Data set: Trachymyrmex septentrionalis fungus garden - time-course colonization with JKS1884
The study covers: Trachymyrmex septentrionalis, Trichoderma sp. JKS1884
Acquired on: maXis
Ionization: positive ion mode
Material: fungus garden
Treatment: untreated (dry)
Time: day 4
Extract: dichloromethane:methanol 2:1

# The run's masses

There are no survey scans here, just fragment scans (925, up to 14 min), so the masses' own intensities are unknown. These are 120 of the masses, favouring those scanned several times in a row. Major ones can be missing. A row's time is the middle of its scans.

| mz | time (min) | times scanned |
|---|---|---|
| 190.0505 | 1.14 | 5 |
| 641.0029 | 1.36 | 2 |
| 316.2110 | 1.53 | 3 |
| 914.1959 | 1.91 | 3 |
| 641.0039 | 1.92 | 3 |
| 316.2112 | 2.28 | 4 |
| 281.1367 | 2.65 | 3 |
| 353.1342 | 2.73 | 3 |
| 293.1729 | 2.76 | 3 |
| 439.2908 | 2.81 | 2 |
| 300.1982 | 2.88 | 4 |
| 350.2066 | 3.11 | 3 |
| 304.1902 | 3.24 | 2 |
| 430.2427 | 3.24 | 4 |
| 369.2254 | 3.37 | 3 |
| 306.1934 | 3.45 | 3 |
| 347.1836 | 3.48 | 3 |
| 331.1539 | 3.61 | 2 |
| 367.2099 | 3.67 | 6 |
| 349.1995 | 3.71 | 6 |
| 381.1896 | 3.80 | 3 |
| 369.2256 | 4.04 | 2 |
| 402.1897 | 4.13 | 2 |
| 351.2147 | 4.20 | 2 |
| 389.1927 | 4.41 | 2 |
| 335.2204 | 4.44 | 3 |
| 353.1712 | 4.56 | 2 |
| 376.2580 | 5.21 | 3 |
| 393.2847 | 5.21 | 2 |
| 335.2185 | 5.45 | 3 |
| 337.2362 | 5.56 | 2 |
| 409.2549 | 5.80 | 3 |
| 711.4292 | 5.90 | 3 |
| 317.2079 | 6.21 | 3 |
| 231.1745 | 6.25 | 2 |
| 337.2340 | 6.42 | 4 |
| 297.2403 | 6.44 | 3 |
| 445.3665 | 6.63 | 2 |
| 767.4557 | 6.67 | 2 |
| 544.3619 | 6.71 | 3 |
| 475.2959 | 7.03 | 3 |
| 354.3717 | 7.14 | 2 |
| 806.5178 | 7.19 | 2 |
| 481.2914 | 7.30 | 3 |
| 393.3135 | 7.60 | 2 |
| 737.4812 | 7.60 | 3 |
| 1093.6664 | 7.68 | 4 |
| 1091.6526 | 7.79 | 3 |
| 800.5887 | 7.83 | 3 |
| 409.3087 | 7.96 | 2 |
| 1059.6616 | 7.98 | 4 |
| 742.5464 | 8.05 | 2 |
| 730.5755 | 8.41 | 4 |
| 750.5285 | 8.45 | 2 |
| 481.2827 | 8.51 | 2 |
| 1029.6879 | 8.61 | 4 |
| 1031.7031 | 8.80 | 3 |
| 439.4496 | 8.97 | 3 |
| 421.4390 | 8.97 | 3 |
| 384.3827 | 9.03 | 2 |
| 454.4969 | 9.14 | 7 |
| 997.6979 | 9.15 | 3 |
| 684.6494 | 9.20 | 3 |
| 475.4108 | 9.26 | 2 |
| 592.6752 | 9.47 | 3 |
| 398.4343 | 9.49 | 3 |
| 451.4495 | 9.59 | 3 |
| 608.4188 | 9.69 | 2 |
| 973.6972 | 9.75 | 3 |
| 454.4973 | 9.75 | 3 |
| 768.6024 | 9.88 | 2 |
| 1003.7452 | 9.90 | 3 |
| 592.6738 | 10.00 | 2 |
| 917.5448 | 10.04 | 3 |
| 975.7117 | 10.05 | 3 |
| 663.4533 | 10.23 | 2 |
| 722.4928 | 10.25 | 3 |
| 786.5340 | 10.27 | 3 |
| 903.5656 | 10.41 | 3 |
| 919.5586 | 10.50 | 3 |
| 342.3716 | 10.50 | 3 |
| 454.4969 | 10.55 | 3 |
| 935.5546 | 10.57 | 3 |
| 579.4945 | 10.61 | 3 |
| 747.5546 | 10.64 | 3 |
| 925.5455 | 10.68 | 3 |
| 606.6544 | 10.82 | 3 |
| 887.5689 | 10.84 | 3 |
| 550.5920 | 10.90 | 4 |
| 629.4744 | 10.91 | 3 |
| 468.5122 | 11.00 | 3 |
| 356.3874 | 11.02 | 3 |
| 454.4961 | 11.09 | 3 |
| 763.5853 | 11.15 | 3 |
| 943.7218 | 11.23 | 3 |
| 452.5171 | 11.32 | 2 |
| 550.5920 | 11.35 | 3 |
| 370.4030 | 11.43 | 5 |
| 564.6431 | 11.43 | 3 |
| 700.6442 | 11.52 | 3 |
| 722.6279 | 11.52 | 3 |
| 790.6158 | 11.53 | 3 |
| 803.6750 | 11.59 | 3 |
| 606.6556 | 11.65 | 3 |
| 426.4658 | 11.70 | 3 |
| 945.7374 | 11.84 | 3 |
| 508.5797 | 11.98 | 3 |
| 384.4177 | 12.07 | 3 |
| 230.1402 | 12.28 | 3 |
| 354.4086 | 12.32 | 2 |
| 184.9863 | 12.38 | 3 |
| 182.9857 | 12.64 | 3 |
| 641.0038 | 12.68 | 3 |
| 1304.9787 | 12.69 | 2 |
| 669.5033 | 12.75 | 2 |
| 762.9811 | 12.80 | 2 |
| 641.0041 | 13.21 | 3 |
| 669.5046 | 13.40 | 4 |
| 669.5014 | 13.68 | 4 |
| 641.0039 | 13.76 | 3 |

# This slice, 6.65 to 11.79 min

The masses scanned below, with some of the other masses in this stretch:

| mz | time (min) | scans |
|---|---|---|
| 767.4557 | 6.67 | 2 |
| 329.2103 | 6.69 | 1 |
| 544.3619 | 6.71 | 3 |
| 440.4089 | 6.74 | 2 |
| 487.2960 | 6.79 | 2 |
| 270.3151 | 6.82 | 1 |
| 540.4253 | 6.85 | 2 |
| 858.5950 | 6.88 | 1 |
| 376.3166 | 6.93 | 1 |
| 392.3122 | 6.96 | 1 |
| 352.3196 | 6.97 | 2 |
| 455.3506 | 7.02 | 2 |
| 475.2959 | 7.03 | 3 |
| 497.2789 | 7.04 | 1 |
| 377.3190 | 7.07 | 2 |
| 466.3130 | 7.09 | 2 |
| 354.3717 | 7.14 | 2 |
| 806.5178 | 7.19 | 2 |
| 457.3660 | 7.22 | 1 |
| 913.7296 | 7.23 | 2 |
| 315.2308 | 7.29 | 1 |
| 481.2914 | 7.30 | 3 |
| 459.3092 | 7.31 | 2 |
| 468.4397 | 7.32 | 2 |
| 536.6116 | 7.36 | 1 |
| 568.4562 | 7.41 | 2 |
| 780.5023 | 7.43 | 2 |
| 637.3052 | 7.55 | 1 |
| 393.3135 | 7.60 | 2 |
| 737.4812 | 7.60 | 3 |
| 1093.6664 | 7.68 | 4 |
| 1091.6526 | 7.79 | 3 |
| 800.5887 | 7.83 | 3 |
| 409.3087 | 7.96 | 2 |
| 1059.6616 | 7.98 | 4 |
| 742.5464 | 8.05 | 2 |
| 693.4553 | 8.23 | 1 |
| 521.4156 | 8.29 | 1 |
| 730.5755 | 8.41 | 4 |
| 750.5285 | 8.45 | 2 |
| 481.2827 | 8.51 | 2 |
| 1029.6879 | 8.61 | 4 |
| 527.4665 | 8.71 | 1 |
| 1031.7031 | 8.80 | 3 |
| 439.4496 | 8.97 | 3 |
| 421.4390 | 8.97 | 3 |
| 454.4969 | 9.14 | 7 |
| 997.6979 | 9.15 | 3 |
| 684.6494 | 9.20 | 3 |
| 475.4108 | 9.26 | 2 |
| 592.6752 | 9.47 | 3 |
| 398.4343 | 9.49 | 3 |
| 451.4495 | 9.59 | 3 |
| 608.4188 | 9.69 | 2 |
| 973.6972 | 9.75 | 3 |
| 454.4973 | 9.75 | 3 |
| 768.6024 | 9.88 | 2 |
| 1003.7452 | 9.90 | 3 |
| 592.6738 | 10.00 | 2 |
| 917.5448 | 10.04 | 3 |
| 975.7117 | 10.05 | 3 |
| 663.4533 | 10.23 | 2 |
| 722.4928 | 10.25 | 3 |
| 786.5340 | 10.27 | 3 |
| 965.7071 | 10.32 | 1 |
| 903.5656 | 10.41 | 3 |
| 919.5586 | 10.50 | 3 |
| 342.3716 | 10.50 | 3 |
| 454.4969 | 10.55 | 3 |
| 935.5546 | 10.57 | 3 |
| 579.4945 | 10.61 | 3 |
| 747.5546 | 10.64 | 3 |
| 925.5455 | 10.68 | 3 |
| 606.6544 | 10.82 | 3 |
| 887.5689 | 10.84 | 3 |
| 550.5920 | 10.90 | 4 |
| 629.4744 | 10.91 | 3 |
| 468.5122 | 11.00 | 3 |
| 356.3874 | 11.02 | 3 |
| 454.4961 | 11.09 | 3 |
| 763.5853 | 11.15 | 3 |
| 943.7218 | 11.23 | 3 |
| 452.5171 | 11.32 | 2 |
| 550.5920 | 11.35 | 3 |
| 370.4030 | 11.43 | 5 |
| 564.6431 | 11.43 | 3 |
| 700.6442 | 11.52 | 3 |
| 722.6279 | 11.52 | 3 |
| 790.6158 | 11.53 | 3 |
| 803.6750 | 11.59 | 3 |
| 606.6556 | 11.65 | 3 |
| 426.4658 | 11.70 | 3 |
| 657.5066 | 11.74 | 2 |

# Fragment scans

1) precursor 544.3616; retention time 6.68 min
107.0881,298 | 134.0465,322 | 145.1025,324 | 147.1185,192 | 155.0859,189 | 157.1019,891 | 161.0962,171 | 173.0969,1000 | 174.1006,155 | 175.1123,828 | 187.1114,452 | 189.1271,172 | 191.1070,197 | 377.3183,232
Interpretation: Tentative composition C32H50NO6+.
Peak assignments:
- 191.1070: C12H15O2+
- 189.1271: C13H17O+
- 187.1114: C13H15O+
- 175.1123: C12H15O+
- 173.0969: C12H13O+
- 161.0962: C11H13O+
- 157.1019: C12H13+
- 155.0859: C12H11+
- 147.1185: C11H15+
- 145.1025: C11H13+
- 134.0465: C4H8NO4+

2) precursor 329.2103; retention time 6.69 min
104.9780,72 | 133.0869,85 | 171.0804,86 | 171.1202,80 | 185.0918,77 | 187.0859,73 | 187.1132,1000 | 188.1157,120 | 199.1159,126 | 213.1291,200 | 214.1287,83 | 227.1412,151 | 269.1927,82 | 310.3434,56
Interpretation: C21H29O3+; most likely C21H28O3 as [M+H]+. No structure assigned. Class: Prenol lipids.
Peak assignments:
- 269.1927: C19H25O+ loss of C2H4O2
- 213.1291: C15H17O+ loss of C6H12O2
- 187.1132: C13H15O+ loss of C8H14O2
- 171.0804: C12H11O+ loss of C9H18O2
Ranked candidates for C21H28O3 [M+H]+:
- methyl 7-oxodehydroabietate, COC(=O)C1(C)CCCC2(C)c3ccc(C(C)C)cc3C(=O)CC12, p=29%
- CCC1(C(=O)O)CCCC2(C)c3ccc(C(C)C)cc3C(=O)CC12, p=5%
- other, p=66%

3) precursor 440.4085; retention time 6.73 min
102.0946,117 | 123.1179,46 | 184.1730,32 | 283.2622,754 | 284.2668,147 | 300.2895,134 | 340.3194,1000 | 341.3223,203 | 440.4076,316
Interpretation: Composition C27H54NO3+; not identified further. This scan alone may not settle the call.

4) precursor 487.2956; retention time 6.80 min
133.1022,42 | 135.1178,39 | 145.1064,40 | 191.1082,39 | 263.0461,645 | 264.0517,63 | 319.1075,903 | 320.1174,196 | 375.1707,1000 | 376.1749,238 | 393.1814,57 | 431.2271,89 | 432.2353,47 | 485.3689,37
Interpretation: Composition C29H44O4P+; not identified further. This scan alone may not settle the call.

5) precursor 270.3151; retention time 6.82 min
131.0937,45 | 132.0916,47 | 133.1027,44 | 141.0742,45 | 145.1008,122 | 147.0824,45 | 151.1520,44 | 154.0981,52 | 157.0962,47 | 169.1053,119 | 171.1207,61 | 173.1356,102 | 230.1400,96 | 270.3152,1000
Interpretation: Tentative composition C18H40N+.

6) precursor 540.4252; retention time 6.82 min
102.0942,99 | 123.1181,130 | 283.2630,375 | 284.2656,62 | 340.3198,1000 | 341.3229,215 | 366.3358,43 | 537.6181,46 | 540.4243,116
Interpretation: Tentative composition C31H58NO6+. This scan alone may not settle the call.

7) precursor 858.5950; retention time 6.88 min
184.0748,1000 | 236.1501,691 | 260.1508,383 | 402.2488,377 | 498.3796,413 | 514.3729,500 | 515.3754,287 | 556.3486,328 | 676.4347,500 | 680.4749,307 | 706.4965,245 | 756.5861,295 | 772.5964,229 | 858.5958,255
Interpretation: Lipid: PC 42:8 (C50H84NO8P, [M+H]+).
Peak assignments:
- 858.5958: C50H85NO8P+ (precursor)
- 772.5964: C50H78NO5+
- 676.4347: C38H63NO7P+ loss of C12H22O
- 260.1508: C12H22NO5+
- 236.1501: C10H22NO5+
- 184.0748: C5H15NO4P+

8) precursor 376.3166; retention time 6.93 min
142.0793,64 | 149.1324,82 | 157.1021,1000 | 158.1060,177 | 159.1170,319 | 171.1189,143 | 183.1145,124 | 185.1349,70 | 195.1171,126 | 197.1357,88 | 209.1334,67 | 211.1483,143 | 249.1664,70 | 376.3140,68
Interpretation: Low-mass fragments fit 159.1170 C12H15+, 157.1021 C12H13+.

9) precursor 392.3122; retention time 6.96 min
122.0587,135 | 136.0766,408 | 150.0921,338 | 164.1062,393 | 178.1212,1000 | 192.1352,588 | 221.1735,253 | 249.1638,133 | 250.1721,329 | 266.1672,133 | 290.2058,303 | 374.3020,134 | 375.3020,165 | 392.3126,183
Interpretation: Tentative formulas, best first: C19H42N3O5+ 0.39.

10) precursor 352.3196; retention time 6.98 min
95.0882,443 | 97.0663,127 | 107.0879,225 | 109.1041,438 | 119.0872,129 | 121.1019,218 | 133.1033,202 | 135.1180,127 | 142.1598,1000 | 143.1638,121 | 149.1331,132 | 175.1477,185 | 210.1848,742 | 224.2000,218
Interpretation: Composition C22H42NO2+; not identified further. This scan alone may not settle the call.

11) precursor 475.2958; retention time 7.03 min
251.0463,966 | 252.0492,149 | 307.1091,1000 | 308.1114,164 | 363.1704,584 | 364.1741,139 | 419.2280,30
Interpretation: C28H44O4P+; most likely C28H43O4P as [M+H]+. No structure assigned.

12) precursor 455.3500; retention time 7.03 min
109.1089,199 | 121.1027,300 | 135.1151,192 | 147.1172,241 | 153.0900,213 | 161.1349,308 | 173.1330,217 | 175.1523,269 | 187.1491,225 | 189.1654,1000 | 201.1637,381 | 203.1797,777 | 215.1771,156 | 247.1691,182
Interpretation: Composition C30H47O3+; not identified further. Class: Prenol lipids.
Peak assignments:
- 247.1691: C16H23O2+
- 203.1797: C15H23+
- 201.1637: C15H21+
- 189.1654: C14H21+
- 187.1491: C14H19+
- 173.1330: C13H17+
- 147.1172: C11H15+
- 121.1027: C9H13+
Ranked candidates for C30H46O3 [M+H]+:
- 3-Hydroxy-11-ursen-28,13-olide, CC1CCC23CCC4(C)C5(C)CCC6C(C)(C)C(O)CCC6(C)C5C=CC4(OC2=O)C3C1C, p=20%
- other, p=80%

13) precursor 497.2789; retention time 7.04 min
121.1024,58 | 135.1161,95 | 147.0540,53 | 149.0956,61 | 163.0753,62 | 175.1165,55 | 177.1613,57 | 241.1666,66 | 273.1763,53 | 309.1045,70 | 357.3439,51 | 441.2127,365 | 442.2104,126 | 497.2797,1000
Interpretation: Elutes with scan 11, and the two masses fit one molecule, C28H43O4P, as [M+H]+ there and [M+Na]+ here. Without that clue: Tentative composition C24H41N4O5S+. This scan alone may not settle the call.
Peak assignments:
- 497.2797: C24H41N4O5S+ (precursor)
- 273.1763: C12H25N4OS+
- 241.1666: C11H21N4O2+
- 177.1613: C8H21N2O2+
- 175.1165: C9H19OS+
- 163.0753: C10H11O2+
- 149.0956: C8H11N3+•
- 121.1024: C9H13+
Ranked candidates for C24H40N4O5S [M+H]+:
- Cc1c(C)c(S(=O)(=O)NC(N)=NCCCC(N)C(=O)OC(C)(C)C)c(C)c2c1OC(C)(C)CC2, p=24%
- Cc1c(C)c(S(=O)(=O)NC(N)=NCCCCNC(=O)OC(C)(C)C)c(C)c2c1OC(C)(C)CC2, p=15%
- other, p=61%

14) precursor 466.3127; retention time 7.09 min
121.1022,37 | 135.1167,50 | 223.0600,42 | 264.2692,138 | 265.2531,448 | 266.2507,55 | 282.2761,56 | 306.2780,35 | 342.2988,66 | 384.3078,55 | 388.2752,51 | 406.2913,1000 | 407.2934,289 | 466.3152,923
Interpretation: C24H45NNaO6+; most likely C24H45NO6 as [M+Na]+. No structure assigned.

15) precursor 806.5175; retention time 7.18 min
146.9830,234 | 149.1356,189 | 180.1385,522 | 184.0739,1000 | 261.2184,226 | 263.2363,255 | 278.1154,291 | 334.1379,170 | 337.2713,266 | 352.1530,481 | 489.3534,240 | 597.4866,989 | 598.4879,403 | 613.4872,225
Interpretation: Not annotated.

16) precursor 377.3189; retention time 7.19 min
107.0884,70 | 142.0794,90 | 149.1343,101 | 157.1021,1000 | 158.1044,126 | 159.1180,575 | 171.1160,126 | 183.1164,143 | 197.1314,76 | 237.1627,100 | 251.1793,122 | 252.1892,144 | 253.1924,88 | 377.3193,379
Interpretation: Tentative composition C28H41+.
Peak assignments:
- 377.3193: C28H41+ (precursor)
- 252.1892: C19H24+•
- 251.1793: C19H23+ loss of C9H18
- 159.1180: C12H15+
- 157.1021: C12H13+
- 149.1343: C11H17+

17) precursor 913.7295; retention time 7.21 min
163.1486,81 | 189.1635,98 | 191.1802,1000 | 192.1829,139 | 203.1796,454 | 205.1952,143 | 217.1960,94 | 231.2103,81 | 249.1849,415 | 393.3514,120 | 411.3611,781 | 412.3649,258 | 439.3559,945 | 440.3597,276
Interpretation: Composition C60H97O6+; not identified further.

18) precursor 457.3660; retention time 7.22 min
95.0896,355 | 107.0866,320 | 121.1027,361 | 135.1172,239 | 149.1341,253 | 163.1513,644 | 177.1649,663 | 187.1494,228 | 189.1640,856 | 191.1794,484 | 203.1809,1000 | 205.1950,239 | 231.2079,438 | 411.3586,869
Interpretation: C30H49O3+; most likely C30H48O3 as [M+H]+. No structure assigned. Class: Prenol lipids.
Peak assignments:
- 205.1950: C15H25+
- 203.1809: C15H23+
- 191.1794: C14H23+
- 189.1640: C14H21+
- 187.1494: C14H19+
- 177.1649: C13H21+
- 149.1341: C11H17+
- 135.1172: C10H15+
- 121.1027: C9H13+
- 107.0866: C8H11+

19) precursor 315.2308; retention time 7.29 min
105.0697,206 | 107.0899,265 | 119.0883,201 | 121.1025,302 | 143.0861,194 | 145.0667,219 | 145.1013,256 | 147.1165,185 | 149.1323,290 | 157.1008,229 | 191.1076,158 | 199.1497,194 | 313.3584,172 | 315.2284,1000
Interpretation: Low-mass fragments fit 145.1013 C11H13+, 143.0861 C11H11+, 121.1025 C9H13+, 105.0697 C8H9+.

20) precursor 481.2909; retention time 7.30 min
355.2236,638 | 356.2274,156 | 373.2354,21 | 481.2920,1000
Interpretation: Tentative composition C28H42NaO5+. This scan alone may not settle the call.

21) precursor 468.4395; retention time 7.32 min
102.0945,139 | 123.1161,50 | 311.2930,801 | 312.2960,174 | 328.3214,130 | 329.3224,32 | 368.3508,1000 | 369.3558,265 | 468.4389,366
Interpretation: Composition C29H58NO3+; not identified further. This scan alone may not settle the call.

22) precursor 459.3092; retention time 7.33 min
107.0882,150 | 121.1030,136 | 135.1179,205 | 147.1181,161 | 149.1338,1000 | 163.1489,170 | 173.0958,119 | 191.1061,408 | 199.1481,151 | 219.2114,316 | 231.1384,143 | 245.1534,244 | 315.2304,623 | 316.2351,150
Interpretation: C28H43O5+; most likely C28H42O5 as [M+H]+. No structure assigned.
Peak assignments:
- 245.1534: C16H21O2+
- 231.1384: C15H19O2+
- 219.2114: C16H27+
- 199.1481: C15H19+
- 163.1489: C12H19+
- 149.1338: C11H17+
- 147.1181: C11H15+
- 135.1179: C10H15+
Ranked candidates for C28H42O5 [M+H]+:
- Chaxine B, CC(C)C(C)C=CC(C)C1CCC2C(=CC(=O)OC3(C)CCC(O)CC3=O)C(=O)CCC21C, p=19%
- other, p=81%

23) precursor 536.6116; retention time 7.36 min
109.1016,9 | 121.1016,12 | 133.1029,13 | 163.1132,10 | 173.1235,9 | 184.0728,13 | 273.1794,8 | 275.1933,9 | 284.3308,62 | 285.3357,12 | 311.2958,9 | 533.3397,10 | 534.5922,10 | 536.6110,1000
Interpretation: Low-mass fragments fit 163.1132 C11H15O+, 133.1029 C10H13+, 121.1016 C9H13+, 109.1016 C8H13+. Tentative formulas, best first: C37H78N+ 0.20.

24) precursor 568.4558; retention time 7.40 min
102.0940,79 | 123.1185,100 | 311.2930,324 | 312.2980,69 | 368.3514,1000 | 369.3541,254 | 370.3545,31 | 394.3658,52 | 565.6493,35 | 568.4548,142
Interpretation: Tentative composition C33H62NO6+. This scan alone may not settle the call.

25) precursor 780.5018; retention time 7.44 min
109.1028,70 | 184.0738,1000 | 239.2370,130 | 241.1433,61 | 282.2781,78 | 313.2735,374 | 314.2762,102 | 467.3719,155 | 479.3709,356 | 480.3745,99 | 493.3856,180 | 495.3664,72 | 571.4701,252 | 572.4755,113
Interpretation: Low-mass fragments fit 109.1028 C8H13+.

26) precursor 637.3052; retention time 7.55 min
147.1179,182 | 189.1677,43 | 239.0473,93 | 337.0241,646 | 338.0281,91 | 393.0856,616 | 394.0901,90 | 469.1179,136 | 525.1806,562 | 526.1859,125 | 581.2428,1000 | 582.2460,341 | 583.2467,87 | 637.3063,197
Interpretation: Tentative composition C33H51O8P2+.
Peak assignments:
- 637.3063: C33H51O8P2+ (precursor)
- 581.2428: C29H43O8P2+ loss of C4H8
- 525.1806: C25H35O8P2+ loss of C8H16
- 469.1179: C21H27O8P2+ loss of C12H24
- 393.0856: C15H23O8P2+
- 147.1179: C11H15+
Ranked candidates for C33H50O8P2 [M+H]+:
- CC(C)(C)c1ccc(OP2(=O)OCC3(CO2)COP(=O)(Oc2ccc(C(C)(C)C)cc2C(C)(C)C)OC3)c(C(C)(C)C)c1, p=47%
- other, p=53%

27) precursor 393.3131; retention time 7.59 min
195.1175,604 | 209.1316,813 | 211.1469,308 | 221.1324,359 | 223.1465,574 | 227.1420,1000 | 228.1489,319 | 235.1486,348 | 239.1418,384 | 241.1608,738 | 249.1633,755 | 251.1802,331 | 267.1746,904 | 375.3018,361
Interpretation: Tentative composition C28H41O+. This scan alone may not settle the call.

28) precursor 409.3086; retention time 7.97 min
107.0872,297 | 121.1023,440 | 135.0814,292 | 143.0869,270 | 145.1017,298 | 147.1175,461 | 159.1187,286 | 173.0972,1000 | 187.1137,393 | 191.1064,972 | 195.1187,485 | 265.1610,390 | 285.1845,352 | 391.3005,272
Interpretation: Tentative composition C28H41O2+.
Peak assignments:
- 391.3005: C28H39O+ loss of H2O
- 285.1845: C19H25O2+ loss of C9H16
- 265.1610: C19H21O+ loss of C9H20O
- 195.1187: C15H15+
- 191.1064: C12H15O2+
- 187.1137: C13H15O+
- 173.0972: C12H13O+
- 159.1187: C12H15+
- 147.1175: C11H15+
- 145.1017: C11H13+
- 143.0869: C11H11+
- 135.0814: C9H11O+
- 121.1023: C9H13+
- 107.0872: C8H11+

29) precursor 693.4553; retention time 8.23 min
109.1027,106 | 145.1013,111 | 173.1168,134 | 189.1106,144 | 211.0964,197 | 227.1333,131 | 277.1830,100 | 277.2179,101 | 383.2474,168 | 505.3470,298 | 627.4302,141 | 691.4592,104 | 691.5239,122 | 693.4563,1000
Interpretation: Low-mass fragments fit 145.1013 C11H13+, 109.1027 C8H13+.

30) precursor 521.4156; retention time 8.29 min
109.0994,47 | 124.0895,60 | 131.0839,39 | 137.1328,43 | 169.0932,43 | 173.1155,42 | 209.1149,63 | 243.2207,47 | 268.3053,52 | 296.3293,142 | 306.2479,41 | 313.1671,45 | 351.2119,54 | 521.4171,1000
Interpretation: Composition C30H58NaO5+; not identified further. Another ion of the same compound would help confirm this.

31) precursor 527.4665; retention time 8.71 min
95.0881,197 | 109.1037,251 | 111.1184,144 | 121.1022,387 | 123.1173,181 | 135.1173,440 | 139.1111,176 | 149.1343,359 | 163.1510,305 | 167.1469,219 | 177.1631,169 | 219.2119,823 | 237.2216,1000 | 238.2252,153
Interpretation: C32H63O5+; most likely C32H62O5 as [M+H]+. No structure assigned.
Peak assignments:
- 237.2216: C16H29O+
- 219.2119: C16H27+
- 149.1343: C11H17+
- 135.1173: C10H15+
- 123.1173: C9H15+
- 121.1022: C9H13+
- 111.1184: C8H15+
Ranked candidates for C32H62O5 [M+H]+:
- 16-(16-hydroxyhexadecanoyloxy)hexadecanoic acid, O=C(O)CCCCCCCCCCCCCCCOC(=O)CCCCCCCCCCCCCCCO, p=44%
- other, p=56%

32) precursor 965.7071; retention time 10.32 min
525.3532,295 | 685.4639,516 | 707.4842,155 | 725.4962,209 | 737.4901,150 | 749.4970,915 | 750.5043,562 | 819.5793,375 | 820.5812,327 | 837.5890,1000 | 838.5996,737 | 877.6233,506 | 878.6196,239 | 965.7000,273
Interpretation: No confident match or formula.

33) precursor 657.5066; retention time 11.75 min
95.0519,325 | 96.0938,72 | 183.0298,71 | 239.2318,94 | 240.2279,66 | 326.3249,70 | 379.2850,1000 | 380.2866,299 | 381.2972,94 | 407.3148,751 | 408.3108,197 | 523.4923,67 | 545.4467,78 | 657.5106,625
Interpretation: Tentative composition C39H70NaO6+.
Peak assignments:
- 657.5106: C39H70NaO6+ (precursor)
- 523.4923: C37H63O+
- 407.3148: C23H44NaO4+
- 381.2972: C21H42NaO4+
- 183.0298: C8H7O5+

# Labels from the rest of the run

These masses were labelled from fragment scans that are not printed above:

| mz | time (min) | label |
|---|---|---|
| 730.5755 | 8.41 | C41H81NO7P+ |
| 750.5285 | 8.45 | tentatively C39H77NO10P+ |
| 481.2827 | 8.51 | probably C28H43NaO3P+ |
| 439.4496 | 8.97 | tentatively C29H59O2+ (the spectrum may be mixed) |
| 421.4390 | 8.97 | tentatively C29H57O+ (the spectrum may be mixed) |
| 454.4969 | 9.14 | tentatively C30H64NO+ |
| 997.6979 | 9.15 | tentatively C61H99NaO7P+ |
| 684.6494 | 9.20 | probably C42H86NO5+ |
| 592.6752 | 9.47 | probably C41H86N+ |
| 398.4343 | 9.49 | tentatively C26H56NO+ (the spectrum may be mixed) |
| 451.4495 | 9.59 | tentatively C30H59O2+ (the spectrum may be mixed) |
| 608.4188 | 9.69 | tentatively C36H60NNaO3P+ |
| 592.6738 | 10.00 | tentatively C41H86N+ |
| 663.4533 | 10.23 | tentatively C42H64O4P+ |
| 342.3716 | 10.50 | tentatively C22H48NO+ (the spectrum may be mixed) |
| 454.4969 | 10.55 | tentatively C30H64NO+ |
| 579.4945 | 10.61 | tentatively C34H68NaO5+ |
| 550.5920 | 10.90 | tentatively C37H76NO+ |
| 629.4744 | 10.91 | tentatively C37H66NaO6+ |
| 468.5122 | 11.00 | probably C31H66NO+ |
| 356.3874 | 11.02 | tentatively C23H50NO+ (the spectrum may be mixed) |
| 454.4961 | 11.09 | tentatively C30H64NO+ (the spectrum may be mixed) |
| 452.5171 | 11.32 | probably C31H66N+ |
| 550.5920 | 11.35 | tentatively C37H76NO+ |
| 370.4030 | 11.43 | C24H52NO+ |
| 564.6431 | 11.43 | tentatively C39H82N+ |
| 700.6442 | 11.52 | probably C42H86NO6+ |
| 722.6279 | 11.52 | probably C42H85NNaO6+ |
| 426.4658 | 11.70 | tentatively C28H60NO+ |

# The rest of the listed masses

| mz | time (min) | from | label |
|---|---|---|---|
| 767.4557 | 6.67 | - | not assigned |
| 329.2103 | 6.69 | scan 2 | probably C21H28O3 [M+H]+ |
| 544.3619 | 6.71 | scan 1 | tentatively C32H50NO6+ |
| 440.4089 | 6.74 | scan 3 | probably C27H54NO3+ |
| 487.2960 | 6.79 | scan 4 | probably C29H44O4P+ |
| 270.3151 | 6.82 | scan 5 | tentatively C18H40N+ |
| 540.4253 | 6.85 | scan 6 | tentatively C31H58NO6+ |
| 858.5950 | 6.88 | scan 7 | PC 42:8, C50H84NO8P [M+H]+ |
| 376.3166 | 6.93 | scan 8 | not assigned |
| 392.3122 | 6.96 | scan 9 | not assigned |
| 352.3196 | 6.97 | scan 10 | probably C22H42NO2+ |
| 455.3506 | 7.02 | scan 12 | C30H47O3+ |
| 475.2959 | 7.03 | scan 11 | probably C28H43O4P [M+H]+ |
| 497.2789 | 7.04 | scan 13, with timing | tentatively C24H41N4O5S+, though it may just be [M+Na]+ of the molecule that gives 475.2959 (C28H43O4P) |
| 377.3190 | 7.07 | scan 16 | tentatively C28H41+ |
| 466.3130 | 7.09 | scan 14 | probably C24H45NO6 [M+Na]+ |
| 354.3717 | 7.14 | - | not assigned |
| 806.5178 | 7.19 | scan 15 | not assigned |
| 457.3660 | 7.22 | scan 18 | probably C30H48O3 [M+H]+ |
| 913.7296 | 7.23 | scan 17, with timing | probably [2M+H]+ of the molecule that gives 457.3660 (C30H48O3) |
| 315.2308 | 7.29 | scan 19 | not assigned |
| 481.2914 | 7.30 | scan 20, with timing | probably [M+Na]+ of the molecule that gives 459.3092 (C28H42O5) |
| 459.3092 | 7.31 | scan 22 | probably C28H42O5 [M+H]+ |
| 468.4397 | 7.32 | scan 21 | probably C29H58NO3+ |
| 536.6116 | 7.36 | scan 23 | not assigned |
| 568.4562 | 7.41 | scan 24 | tentatively C33H62NO6+ |
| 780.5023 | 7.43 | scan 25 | not assigned |
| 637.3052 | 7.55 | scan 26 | tentatively C33H51O8P2+ |
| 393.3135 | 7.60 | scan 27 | tentatively C28H41O+ |
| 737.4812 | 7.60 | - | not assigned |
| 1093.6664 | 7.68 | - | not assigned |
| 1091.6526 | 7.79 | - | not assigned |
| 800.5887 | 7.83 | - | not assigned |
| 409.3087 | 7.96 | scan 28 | tentatively C28H41O2+ |
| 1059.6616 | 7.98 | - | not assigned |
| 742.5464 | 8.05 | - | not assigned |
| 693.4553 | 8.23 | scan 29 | not assigned |
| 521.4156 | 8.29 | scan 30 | probably C30H58NaO5+ |
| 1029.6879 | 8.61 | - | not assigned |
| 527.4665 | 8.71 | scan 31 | probably C32H62O5 [M+H]+ |
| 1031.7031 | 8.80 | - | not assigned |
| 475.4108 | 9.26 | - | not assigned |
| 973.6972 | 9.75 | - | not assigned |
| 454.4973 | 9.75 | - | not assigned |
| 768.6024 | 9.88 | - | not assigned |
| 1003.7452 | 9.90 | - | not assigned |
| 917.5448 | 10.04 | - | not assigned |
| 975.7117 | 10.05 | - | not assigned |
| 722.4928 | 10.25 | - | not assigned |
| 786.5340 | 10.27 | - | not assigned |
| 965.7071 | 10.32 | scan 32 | not assigned |
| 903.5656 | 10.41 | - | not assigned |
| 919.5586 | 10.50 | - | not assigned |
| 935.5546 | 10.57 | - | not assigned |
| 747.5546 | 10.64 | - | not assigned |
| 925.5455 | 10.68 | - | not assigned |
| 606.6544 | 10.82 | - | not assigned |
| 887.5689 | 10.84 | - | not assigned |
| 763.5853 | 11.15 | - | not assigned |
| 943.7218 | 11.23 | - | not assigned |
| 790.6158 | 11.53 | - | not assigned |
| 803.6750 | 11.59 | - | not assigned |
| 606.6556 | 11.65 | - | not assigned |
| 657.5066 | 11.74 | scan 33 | tentatively C39H70NaO6+ |

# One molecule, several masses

- At 7.22 min, 2 masses probably come from one molecule, C30H48O3: 457.3660 [M+H]+ and 913.7296 [2M+H]+.
- At 7.31 min, 2 masses probably come from one molecule, C28H42O5: 459.3092 [M+H]+ and 481.2914 [M+Na]+.